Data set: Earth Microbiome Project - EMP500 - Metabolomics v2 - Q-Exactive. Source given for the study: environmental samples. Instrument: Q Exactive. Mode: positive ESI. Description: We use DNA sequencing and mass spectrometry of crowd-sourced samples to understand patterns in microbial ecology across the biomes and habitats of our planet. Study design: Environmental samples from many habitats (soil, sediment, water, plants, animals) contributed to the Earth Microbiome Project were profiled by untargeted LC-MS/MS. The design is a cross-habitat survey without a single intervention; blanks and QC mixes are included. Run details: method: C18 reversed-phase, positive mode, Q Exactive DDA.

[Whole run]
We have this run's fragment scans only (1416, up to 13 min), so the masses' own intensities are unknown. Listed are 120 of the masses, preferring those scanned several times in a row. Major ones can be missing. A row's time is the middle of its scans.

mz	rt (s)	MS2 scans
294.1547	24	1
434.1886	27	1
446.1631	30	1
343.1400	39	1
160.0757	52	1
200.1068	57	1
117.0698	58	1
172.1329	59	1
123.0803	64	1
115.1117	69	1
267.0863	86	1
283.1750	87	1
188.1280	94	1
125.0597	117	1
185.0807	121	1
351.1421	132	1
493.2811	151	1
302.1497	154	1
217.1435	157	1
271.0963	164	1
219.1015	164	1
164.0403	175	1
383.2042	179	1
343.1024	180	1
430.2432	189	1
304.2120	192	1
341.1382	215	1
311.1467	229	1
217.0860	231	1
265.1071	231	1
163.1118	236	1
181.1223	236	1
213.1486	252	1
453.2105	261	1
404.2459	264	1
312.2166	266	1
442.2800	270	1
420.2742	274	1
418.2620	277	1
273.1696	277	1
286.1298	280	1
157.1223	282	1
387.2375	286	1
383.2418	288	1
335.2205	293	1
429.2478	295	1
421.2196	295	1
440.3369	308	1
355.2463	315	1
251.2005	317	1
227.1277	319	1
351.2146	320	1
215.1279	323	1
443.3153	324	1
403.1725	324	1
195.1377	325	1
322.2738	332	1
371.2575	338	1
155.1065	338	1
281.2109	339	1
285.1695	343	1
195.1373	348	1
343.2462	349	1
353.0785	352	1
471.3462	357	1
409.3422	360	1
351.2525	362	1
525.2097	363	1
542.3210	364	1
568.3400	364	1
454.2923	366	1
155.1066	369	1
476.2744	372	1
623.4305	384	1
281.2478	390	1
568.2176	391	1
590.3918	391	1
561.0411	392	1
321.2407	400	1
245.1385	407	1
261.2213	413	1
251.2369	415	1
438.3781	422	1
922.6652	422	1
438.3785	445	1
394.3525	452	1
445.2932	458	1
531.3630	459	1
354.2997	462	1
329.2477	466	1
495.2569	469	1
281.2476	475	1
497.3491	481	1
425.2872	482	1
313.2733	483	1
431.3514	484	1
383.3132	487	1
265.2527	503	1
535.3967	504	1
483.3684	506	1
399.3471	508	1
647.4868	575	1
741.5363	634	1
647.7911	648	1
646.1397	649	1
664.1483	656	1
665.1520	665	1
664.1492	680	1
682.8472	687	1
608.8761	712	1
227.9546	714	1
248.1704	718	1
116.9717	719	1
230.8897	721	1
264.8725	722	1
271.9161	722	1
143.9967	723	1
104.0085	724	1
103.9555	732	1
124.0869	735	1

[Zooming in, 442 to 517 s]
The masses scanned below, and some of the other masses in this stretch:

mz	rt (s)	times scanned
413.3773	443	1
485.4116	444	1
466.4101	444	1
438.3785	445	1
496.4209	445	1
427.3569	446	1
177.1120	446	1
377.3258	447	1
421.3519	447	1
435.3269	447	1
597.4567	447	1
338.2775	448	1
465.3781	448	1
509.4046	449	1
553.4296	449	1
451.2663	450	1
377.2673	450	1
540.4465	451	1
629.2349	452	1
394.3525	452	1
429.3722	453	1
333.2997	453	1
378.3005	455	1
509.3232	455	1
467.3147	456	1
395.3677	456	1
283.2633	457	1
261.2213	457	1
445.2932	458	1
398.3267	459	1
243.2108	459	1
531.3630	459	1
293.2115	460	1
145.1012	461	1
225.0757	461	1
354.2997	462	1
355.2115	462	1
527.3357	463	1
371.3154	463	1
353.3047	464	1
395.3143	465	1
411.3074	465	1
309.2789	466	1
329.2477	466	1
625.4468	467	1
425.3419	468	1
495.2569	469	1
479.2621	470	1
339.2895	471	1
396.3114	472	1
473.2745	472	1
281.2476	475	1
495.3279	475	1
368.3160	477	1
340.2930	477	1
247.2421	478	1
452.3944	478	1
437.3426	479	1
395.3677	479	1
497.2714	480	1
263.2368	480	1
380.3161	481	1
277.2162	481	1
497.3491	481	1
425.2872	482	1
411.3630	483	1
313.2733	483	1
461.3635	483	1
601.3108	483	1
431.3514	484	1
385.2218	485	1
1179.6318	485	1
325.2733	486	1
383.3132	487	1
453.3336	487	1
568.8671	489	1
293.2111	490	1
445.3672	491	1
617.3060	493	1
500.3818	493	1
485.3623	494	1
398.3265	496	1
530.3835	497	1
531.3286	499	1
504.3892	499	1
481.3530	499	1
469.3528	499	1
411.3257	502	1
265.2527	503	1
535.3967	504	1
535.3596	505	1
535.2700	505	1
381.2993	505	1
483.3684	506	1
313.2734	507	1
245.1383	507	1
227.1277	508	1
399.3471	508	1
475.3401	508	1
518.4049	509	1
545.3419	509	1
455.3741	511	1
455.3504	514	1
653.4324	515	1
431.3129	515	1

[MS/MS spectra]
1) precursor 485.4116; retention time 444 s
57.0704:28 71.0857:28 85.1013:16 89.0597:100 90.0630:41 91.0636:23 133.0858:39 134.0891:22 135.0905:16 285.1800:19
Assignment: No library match. No formula scored well. Low-mass fragments fit 133.0858 C6H13O3+, 89.0597 C4H9O2+, 85.1013 C6H13+, 71.0857 C5H11+.

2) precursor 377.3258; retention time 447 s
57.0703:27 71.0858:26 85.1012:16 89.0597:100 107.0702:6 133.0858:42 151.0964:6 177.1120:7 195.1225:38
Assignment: [M+H]+ of C21H44O5; a weak lead is 2-[2-[2-(2-tridecoxyethoxy)ethoxy]ethoxy]ethanol, CCCCCCCCCCCCCOCCOCCOCCOCCO or something close to it. Class: Organooxygen compounds.
Assigned peaks: 195.1225 C8H19O5+; 151.0964 C6H15O4+; 107.0702 C4H11O3+; 85.1012 C6H13+; 71.0858 C5H11+; 57.0703 C4H9+

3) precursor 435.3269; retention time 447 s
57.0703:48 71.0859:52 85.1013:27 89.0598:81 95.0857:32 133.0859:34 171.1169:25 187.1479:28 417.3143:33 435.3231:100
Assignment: Best ion formula, uncertain: C30H43O2+. A better scan would help confirm this.
Assigned peaks: 435.3231 precursor; 417.3143 C30H41O+; 187.1479 C14H19+; 171.1169 C13H15+; 95.0857 C7H11+; 85.1013 C6H13+; 71.0859 C5H11+; 57.0703 C4H9+

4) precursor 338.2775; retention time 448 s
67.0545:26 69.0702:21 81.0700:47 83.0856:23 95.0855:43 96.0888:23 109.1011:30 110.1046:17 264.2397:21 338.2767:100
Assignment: A weak lead: MG 18:2, C21H38O4, [M+H-H2O]+. What was isolated is the M+1 isotope of that ion.

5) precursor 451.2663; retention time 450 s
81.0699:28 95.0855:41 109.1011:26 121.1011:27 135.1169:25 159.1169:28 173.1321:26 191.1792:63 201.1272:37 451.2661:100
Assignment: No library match. Formula candidates: C23H40NaO7+ 0.10. Low-mass fragments fit 173.1321 C13H17+, 159.1169 C12H15+, 135.1169 C10H15+, 109.1011 C8H13+, 95.0855 C7H11+, 81.0699 C6H9+.

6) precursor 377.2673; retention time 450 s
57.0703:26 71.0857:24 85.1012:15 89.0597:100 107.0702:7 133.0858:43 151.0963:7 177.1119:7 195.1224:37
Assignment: Best ion formula, uncertain: C23H37O4+. A better scan would help confirm this.
Assigned peaks: 151.0963 C6H15O4+; 107.0702 C4H11O3+; 85.1012 C6H13+; 71.0857 C5H11+; 57.0703 C4H9+

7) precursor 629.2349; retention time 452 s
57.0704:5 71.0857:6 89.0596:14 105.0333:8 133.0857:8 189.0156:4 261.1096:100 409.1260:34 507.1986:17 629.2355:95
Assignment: Likely formula C34H38O10 ([M+Na]+, ion C34H38NaO10+).
Assigned peaks: 629.2355 precursor; 507.1986 C27H32NaO8+; 409.1260 C21H22NaO7+; 261.1096 C13H18NaO4+; 189.0156 C8H6NaO4+; 105.0333 C7H5O+; 71.0857 C5H11+; 57.0704 C4H9+

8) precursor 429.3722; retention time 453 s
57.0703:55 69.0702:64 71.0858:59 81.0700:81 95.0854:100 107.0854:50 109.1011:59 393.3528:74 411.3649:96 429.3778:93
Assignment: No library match. No formula scored well. Low-mass fragments fit 109.1011 C8H13+, 107.0854 C8H11+, 95.0854 C7H11+, 81.0700 C6H9+, 71.0858 C5H11+, 69.0702 C5H9+, 57.0703 C4H9+.

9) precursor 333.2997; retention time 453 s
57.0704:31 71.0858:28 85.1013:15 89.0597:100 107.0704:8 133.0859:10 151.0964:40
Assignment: [M+H]+ of C19H40O4; a weak lead is 2-[2-(2-tridecoxyethoxy)ethoxy]ethanol, CCCCCCCCCCCCCOCCOCCOCCO or something close to it. Class: Organooxygen compounds.
Assigned peaks: 151.0964 C6H15O4+; 107.0704 C4H11O3+; 85.1013 C6H13+; 71.0858 C5H11+; 57.0704 C4H9+

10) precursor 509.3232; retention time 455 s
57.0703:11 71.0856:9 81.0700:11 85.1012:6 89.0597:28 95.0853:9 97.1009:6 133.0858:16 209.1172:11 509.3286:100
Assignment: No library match. Formula candidates: C27H45N2O7+ 0.31. Low-mass fragments fit 133.0858 C6H13O3+, 97.1009 C7H13+, 95.0853 C7H11+, 89.0597 C4H9O2+, 85.1012 C6H13+, 81.0700 C6H9+, 71.0856 C5H11+, 57.0703 C4H9+.

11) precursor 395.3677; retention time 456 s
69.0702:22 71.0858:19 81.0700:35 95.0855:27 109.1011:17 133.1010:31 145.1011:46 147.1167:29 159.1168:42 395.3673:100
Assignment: Likely formula C29H50O2 ([M+H-2H2O]+, ion C29H47+). Class: Steroids and steroid derivatives.
Assigned peaks: 395.3673 precursor; 159.1168 C12H15+; 147.1167 C11H15+; 145.1011 C11H13+; 133.1010 C10H13+; 109.1011 C8H13+; 95.0855 C7H11+; 81.0700 C6H9+; 71.0858 C5H11+; 69.0702 C5H9+

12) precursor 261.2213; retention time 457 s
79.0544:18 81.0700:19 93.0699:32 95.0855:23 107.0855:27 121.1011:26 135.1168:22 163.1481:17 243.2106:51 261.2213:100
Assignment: A weak lead: FA 18:3, C18H30O2, [M+H-H2O]+.
Assigned peaks: 261.2213 precursor; 243.2106 C18H27+; 163.1481 C12H19+; 135.1168 C10H15+; 107.0855 C8H11+; 95.0855 C7H11+; 93.0699 C7H9+; 81.0700 C6H9+; 79.0544 C6H7+

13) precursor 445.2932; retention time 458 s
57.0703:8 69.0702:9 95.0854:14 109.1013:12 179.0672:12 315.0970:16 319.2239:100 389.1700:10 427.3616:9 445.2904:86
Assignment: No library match. No formula scored well. Low-mass fragments fit 109.1013 C8H13+, 95.0854 C7H11+, 69.0702 C5H9+, 57.0703 C4H9+.

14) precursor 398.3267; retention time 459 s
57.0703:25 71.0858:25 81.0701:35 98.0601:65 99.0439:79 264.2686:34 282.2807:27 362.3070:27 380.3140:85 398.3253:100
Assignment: Best ion formula, uncertain: C23H44NO4+.
Assigned peaks: 398.3253 precursor; 264.2686 C18H34N+; 99.0439 C5H7O2+; 98.0601 C5H8NO+; 81.0701 C6H9+; 71.0858 C5H11+; 57.0703 C4H9+

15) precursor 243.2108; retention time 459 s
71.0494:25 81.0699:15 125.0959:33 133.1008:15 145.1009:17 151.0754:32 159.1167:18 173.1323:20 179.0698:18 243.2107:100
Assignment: Comes out with scan 12, and the two masses fit one molecule, C18H30O2, as [M+H-H2O]+ there and [M+H-2H2O]+ here. The ion is then C18H27+.
Assigned peaks: 243.2107 precursor; 173.1323 C13H17+; 159.1167 C12H15+; 145.1009 C11H13+; 133.1008 C10H13+; 81.0699 C6H9+

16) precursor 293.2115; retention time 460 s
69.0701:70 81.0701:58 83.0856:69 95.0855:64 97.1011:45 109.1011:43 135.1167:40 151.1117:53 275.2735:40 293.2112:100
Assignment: Composition C18H29O3+; not identified further. Class: Fatty Acyls.
Assigned peaks: 293.2112 precursor; 151.1117 C10H15O+; 135.1167 C10H15+; 109.1011 C8H13+; 97.1011 C7H13+; 95.0855 C7H11+; 83.0856 C6H11+; 81.0701 C6H9+; 69.0701 C5H9+

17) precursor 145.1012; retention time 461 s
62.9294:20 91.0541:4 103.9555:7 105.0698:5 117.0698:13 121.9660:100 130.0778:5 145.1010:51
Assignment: Composition C11H13+; not identified further. A better scan would help confirm this. Some main peaks are unassigned, so the spectrum may be mixed.

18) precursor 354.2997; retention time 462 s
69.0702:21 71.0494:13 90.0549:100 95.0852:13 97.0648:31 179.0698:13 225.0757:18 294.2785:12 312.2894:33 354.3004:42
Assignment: A weak lead: FA 18:1 amide of alanine, C21H39NO3, [M+H]+.
Assigned peaks: 354.3004 precursor; 312.2894 C19H38NO2+; 294.2785 C19H36NO+; 97.0648 C6H9O+; 95.0852 C7H11+; 90.0549 C3H8NO2+; 71.0494 C4H7O+; 69.0702 C5H9+

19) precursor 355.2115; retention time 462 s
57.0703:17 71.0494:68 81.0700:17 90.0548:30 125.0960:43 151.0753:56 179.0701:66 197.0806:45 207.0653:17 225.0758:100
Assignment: Likely formula C19H30O6 ([M+H]+, ion C19H31O6+).
Assigned peaks: 225.0758 C11H13O5+; 197.0806 C10H13O4+; 179.0701 C10H11O3+; 151.0753 C9H11O2+; 125.0960 C8H13O+; 81.0700 C6H9+; 71.0494 C4H7O+; 57.0703 C4H9+

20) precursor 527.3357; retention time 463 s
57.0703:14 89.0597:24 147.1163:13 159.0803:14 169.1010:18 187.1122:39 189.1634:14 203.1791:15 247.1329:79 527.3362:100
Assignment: Best ion formula, uncertain: C32H47O6+.
Assigned peaks: 527.3362 precursor; 247.1329 C15H19O3+; 203.1791 C15H23+; 189.1634 C14H21+; 187.1122 C13H15O+; 169.1010 C13H13+; 159.0803 C11H11O+; 147.1163 C11H15+; 57.0703 C4H9+

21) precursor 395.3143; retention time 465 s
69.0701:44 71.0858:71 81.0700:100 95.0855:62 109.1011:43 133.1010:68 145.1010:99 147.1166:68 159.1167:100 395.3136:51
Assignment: Composition C24H43O4+; not identified further. A better scan would help confirm this.
Assigned peaks: 395.3136 precursor; 159.1167 C12H15+; 147.1166 C11H15+; 145.1010 C11H13+; 133.1010 C10H13+; 109.1011 C8H13+; 95.0855 C7H11+; 81.0700 C6H9+; 71.0858 C5H11+; 69.0701 C5H9+

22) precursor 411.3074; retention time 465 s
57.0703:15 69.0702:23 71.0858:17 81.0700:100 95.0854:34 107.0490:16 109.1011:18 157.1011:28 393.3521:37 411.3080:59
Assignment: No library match. No formula scored well. Low-mass fragments fit 157.1011 C12H13+, 109.1011 C8H13+, 107.0490 C7H7O+, 95.0854 C7H11+, 81.0700 C6H9+, 71.0858 C5H11+, 69.0702 C5H9+, 57.0703 C4H9+.

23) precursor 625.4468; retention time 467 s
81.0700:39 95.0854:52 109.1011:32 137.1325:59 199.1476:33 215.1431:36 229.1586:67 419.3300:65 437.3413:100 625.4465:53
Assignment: Composition C39H61O6+; not identified further. A better scan would help confirm this.
Assigned peaks: 625.4465 precursor; 437.3413 C30H45O2+; 419.3300 C30H43O+; 229.1586 C16H21O+; 215.1431 C15H19O+; 199.1476 C15H19+; 137.1325 C10H17+; 109.1011 C8H13+; 95.0854 C7H11+; 81.0700 C6H9+

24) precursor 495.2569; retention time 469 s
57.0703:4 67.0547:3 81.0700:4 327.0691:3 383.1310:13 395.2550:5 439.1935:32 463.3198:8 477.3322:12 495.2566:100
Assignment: Likely formula C24H40O9 ([M+Na]+, ion C24H40NaO9+). This ion alone may not settle the call.
Assigned peaks: 495.2566 precursor; 439.1935 C20H32NaO9+; 383.1310 C16H24NaO9+; 327.0691 C12H16NaO9+; 81.0700 C6H9+; 67.0547 C5H7+; 57.0703 C4H9+

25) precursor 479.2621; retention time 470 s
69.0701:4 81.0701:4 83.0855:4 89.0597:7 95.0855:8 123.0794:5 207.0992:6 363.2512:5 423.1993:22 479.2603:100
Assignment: Best ion formula, uncertain: C24H40NaO8+.
Structure candidates for C24H40O8 [M+Na]+, most likely first: CC(C)COC(=O)C1C(C(=O)OCC(C)C)C(C(=O)OCC(C)C)C1C(=O)OCC(C)C: 24%; something else: 76%
Assigned peaks: 479.2603 precursor; 423.1993 C20H32NaO8+; 363.2512 C20H36NaO4+; 207.0992 C10H16NaO3+; 123.0794 C8H11O+; 95.0855 C7H11+; 89.0597 C4H9O2+; 83.0855 C6H11+; 81.0701 C6H9+; 69.0701 C5H9+

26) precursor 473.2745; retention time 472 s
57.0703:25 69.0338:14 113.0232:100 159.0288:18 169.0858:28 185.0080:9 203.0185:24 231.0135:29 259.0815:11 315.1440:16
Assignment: Comes out with scan 24, and the two masses fit one molecule, C24H40O9, as [M+Na]+ there and [M+H]+ here. That would make the ion C24H41O9+.
Structure candidates for C24H40O9 [M+H]+, most likely first: tetrabutyl oxolane-2,3,4,5-tetracarboxylate, CCCCOC(=O)C1OC(C(=O)OCCCC)C(C(=O)OCCCC)C1C(=O)OCCCC: 15%; tetrakis(2-methylpropyl) oxolane-2,3,4,5-tetracarboxylate, CC(C)COC(=O)C1OC(C(=O)OCC(C)C)C(C(=O)OCC(C)C)C1C(=O)OCC(C)C: 13%; something else: 72%
Assigned peaks: 315.1440 C15H23O7+; 259.0815 C11H15O7+; 231.0135 C8H7O8+; 203.0185 C7H7O7+; 185.0080 C7H5O6+; 169.0858 C9H13O3+; 159.0288 C6H7O5+; 113.0232 C5H5O3+; 69.0338 C4H5O+; 57.0703 C4H9+

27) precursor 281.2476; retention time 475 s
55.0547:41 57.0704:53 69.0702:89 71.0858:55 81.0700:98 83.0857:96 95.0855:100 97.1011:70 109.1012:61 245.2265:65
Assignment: Composition C18H33O2+; not identified further. Class: Fatty Acyls.
Assigned peaks: 245.2265 C18H29+; 109.1012 C8H13+; 97.1011 C7H13+; 95.0855 C7H11+; 83.0857 C6H11+; 81.0700 C6H9+; 71.0858 C5H11+; 69.0702 C5H9+; 57.0704 C4H9+; 55.0547 C4H7+

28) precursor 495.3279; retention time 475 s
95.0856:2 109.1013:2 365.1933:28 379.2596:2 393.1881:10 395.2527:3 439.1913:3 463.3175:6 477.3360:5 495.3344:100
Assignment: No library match. No formula scored well. Low-mass fragments fit 109.1013 C8H13+, 95.0856 C7H11+.

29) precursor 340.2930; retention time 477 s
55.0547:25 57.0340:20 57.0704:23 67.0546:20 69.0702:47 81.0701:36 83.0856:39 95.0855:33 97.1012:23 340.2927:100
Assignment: Likely the lipid MG 18:1 (C21H40O4, [M+H-H2O]+). What was isolated is the M+1 isotope of that ion.

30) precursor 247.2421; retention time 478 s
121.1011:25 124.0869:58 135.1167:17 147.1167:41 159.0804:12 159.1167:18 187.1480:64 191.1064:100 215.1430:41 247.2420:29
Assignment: Composition C18H31+; not identified further. A better scan would help confirm this. Some main peaks are unassigned, so the spectrum may be mixed.

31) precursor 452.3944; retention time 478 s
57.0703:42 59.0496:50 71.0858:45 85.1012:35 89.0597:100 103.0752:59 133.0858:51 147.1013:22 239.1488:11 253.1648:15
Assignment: Best ion formula, uncertain: C24H54NO6+.
Structure candidates for C24H50O6 [M+NH4]+, most likely first: CCCCCCCCCCCCCOCCOCCOCCOCCOCCOC: 26%; CCCCCCCCCCCCCCOCCOCCOCCOCCOCCO: 5%; something else: 69%
Assigned peaks: 253.1648 C11H25O6+; 239.1488 C10H23O6+; 147.1013 C7H15O3+; 103.0752 C5H11O2+; 85.1012 C6H13+; 71.0858 C5H11+; 59.0496 C3H7O+; 57.0703 C4H9+

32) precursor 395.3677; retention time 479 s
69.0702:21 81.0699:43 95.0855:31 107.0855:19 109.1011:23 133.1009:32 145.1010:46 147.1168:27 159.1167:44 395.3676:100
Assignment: Likely formula C29H50O2 ([M+H-2H2O]+, ion C29H47+). Class: Steroids and steroid derivatives.
Assigned peaks: 395.3676 precursor; 159.1167 C12H15+; 147.1168 C11H15+; 145.1010 C11H13+; 133.1009 C10H13+; 109.1011 C8H13+; 107.0855 C8H11+; 95.0855 C7H11+; 81.0699 C6H9+; 69.0702 C5H9+

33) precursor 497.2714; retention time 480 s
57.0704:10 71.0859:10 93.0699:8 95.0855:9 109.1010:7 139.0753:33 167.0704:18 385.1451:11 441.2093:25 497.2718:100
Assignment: Best ion formula, uncertain: C24H42NaO9+.
Assigned peaks: 497.2718 precursor; 441.2093 C20H34NaO9+; 167.0704 C9H11O3+; 139.0753 C8H11O2+; 109.1010 C8H13+; 95.0855 C7H11+; 93.0699 C7H9+; 71.0859 C5H11+; 57.0704 C4H9+

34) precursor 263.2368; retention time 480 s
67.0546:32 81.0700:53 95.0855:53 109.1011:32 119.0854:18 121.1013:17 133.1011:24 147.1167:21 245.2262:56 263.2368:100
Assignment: Composition C18H31O+; not identified further. Class: Fatty Acyls.
Assigned peaks: 263.2368 precursor; 245.2262 C18H29+; 147.1167 C11H15+; 133.1011 C10H13+; 119.0854 C9H11+; 109.1011 C8H13+; 95.0855 C7H11+; 81.0700 C6H9+; 67.0546 C5H7+

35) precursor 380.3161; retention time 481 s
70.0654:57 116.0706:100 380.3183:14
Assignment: A weak lead: FA 18:2 amide of valine, C23H41NO3, [M+H]+.
Assigned peaks: 380.3183 precursor; 116.0706 C5H10NO2+; 70.0654 C4H8N+

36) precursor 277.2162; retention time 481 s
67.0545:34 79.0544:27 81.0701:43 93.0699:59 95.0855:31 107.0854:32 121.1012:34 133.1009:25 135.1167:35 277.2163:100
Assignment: Composition C18H29O2+; not identified further.
Assigned peaks: 277.2163 precursor; 135.1167 C10H15+; 133.1009 C10H13+; 107.0854 C8H11+; 95.0855 C7H11+; 93.0699 C7H9+; 81.0701 C6H9+; 79.0544 C6H7+; 67.0545 C5H7+

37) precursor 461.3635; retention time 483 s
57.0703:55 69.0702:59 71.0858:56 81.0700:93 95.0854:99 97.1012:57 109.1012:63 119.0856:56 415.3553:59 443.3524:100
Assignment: Composition C29H49O4+; not identified further.
Assigned peaks: 443.3524 C29H47O3+; 119.0856 C9H11+; 109.1012 C8H13+; 97.1012 C7H13+; 95.0854 C7H11+; 81.0700 C6H9+; 71.0858 C5H11+; 69.0702 C5H9+; 57.0703 C4H9+

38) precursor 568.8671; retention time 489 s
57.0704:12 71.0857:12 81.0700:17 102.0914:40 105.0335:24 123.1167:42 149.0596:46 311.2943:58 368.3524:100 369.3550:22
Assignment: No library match. No formula scored well. Low-mass fragments fit 123.1167 C9H15+, 102.0914 C5H12NO+, 81.0700 C6H9+, 71.0857 C5H11+.

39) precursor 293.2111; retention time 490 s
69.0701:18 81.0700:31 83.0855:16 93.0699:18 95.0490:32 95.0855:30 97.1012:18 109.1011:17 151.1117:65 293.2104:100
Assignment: Composition C18H29O3+; not identified further.
Assigned peaks: 293.2104 precursor; 151.1117 C10H15O+; 109.1011 C8H13+; 97.1012 C7H13+; 95.0855 C7H11+; 95.0490 C6H7O+; 93.0699 C7H9+; 83.0855 C6H11+; 81.0700 C6H9+; 69.0701 C5H9+

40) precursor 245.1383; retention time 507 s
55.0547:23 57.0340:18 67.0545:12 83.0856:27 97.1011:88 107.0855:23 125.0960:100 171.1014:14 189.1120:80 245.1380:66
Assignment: Composition C12H21O5+; not identified further.
Assigned peaks: 245.1380 precursor; 189.1120 C9H17O4+; 171.1014 C9H15O3+; 125.0960 C8H13O+; 107.0855 C8H11+; 97.1011 C7H13+; 83.0856 C6H11+; 67.0545 C5H7+; 57.0340 C3H5O+; 55.0547 C4H7+

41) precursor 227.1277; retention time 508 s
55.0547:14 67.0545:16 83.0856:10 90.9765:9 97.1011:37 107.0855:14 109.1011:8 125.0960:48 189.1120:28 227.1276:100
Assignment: Composition C12H19O4+; not identified further.
Assigned peaks: 227.1276 precursor; 189.1120 C9H17O4+; 125.0960 C8H13O+; 109.1011 C8H13+; 107.0855 C8H11+; 97.1011 C7H13+; 83.0856 C6H11+; 67.0545 C5H7+; 55.0547 C4H7+

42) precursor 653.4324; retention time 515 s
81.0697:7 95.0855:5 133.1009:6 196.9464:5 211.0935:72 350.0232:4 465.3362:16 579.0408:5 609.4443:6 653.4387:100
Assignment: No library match. No formula scored well. Low-mass fragments fit 133.1009 C10H13+, 95.0855 C7H11+, 81.0697 C6H9+.

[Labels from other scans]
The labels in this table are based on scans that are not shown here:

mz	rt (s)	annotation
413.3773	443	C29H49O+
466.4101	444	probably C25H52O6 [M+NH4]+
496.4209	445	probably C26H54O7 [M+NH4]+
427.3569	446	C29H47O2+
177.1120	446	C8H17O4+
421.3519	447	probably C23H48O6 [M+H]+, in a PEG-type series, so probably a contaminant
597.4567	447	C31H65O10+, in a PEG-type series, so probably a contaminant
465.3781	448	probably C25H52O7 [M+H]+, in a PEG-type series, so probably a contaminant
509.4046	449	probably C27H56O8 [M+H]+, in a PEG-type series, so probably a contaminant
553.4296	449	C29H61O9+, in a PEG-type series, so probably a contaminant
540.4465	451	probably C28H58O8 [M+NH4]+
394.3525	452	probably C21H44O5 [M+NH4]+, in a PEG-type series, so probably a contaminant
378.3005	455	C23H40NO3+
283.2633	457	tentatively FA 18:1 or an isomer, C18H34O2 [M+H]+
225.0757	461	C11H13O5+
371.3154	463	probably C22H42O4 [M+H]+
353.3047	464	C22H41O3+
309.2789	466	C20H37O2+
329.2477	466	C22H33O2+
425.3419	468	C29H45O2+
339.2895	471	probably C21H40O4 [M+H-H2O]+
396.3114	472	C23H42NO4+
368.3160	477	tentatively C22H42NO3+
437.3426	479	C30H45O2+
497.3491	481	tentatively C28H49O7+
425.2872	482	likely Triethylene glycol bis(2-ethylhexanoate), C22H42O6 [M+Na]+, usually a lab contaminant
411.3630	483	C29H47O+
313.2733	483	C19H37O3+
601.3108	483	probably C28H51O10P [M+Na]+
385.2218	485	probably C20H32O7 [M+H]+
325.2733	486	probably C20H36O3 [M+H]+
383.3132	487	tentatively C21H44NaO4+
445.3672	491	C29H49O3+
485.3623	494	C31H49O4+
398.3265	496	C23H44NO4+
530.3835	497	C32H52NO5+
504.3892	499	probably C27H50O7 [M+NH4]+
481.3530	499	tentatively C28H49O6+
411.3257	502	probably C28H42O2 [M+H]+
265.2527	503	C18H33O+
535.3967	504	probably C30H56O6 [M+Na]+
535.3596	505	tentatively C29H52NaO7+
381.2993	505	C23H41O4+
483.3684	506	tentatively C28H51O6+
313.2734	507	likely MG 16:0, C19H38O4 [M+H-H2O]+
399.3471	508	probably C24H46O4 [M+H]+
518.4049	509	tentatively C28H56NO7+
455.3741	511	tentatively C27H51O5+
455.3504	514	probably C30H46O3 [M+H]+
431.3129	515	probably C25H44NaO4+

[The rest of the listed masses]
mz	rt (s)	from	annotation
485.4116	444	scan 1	unlabelled
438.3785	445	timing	probably [M+NH4]+ of the molecule that gives 421.3519 (C23H48O6), in a PEG-type series, so probably a contaminant
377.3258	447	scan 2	tentatively 2-[2-[2-(2-tridecoxyethoxy)ethoxy]ethoxy]ethanol or an isomer, C21H44O5 [M+H]+, usually a lab contaminant
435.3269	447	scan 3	tentatively C30H43O2+
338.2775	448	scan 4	perhaps an isotope peak of C21H37O3+
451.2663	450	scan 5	unlabelled
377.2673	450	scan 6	tentatively C23H37O4+
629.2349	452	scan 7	probably C34H38O10 [M+Na]+
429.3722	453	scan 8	unlabelled
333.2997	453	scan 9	tentatively 2-[2-(2-tridecoxyethoxy)ethoxy]ethanol or an isomer, C19H40O4 [M+H]+, usually a lab contaminant
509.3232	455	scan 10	unlabelled
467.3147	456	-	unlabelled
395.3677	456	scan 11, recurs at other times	probably C29H50O2 [M+H-2H2O]+ (perhaps background, or a peak's tail)
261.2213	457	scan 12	tentatively FA 18:3, C18H30O2 [M+H-H2O]+
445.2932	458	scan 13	unlabelled
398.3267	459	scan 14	tentatively C23H44NO4+
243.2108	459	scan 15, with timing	probably [M+H-2H2O]+ of the molecule that gives 261.2213 (tentatively FA 18:3)
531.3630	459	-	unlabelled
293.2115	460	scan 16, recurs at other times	C18H29O3+ (perhaps background, or a peak's tail)
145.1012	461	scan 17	probably C11H13+ (the spectrum may be mixed)
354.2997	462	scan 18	tentatively FA 18:1 amide of alanine, C21H39NO3 [M+H]+
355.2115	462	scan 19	probably C19H30O6 [M+H]+
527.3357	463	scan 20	tentatively C32H47O6+
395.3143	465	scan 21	probably C24H43O4+
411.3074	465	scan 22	unlabelled
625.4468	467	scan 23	probably C39H61O6+
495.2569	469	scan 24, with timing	probably [M+Na]+ of the molecule that gives 473.2745 (C24H40O9)
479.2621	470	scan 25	tentatively C24H40NaO8+
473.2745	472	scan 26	probably C24H40O9 [M+H]+
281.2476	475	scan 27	C18H33O2+
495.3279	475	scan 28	unlabelled
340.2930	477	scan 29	perhaps an isotope peak of C21H39O3+
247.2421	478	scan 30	probably C18H31+ (the spectrum may be mixed)
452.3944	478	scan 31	tentatively C24H54NO6+
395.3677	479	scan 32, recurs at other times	probably C29H50O2 [M+H-2H2O]+ (perhaps background, or a peak's tail)
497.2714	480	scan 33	tentatively C24H42NaO9+
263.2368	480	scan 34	C18H31O+
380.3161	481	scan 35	tentatively FA 18:2 amide of valine, C23H41NO3 [M+H]+
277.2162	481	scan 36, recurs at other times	C18H29O2+ (perhaps background, or a peak's tail)
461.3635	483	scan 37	C29H49O4+
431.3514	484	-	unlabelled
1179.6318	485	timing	probably [2M+Na]+ of the molecule that gives 601.3108 (C28H51O10P)
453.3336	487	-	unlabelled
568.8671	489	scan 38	unlabelled
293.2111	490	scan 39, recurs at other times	C18H29O3+ (perhaps background, or a peak's tail)
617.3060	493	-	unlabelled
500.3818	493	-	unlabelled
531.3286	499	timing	probably [M+2Na-H]+ of the molecule that gives 504.3892 (C27H50O7)
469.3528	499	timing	probably [M+H-H2O]+ of the molecule that gives 504.3892 (C27H50O7)
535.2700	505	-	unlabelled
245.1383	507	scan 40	C12H21O5+
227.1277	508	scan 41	C12H19O4+
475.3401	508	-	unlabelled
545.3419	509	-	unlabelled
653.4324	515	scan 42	unlabelled

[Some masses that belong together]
- At 447 s, 2 masses probably come from one molecule, C23H48O6, in a PEG-type series, so probably a contaminant: 421.3519 [M+H]+ and 438.3785 [M+NH4]+.
- At 457 s, 2 masses probably come from one molecule, tentatively FA 18:3 (C18H30O2): 261.2213 [M+H-H2O]+ and 243.2108 [M+H-2H2O]+.
- At 472 s, 2 masses probably come from one molecule, C24H40O9: 473.2745 [M+H]+ and 495.2569 [M+Na]+.
- At 483 s, 2 masses probably come from one molecule, C28H51O10P: 601.3108 [M+Na]+ and 1179.6318 [2M+Na]+.
- At 499 s, 3 masses probably come from one molecule, C27H50O7: 504.3892 [M+NH4]+, 469.3528 [M+H-H2O]+ and 531.3286 [M+2Na-H]+.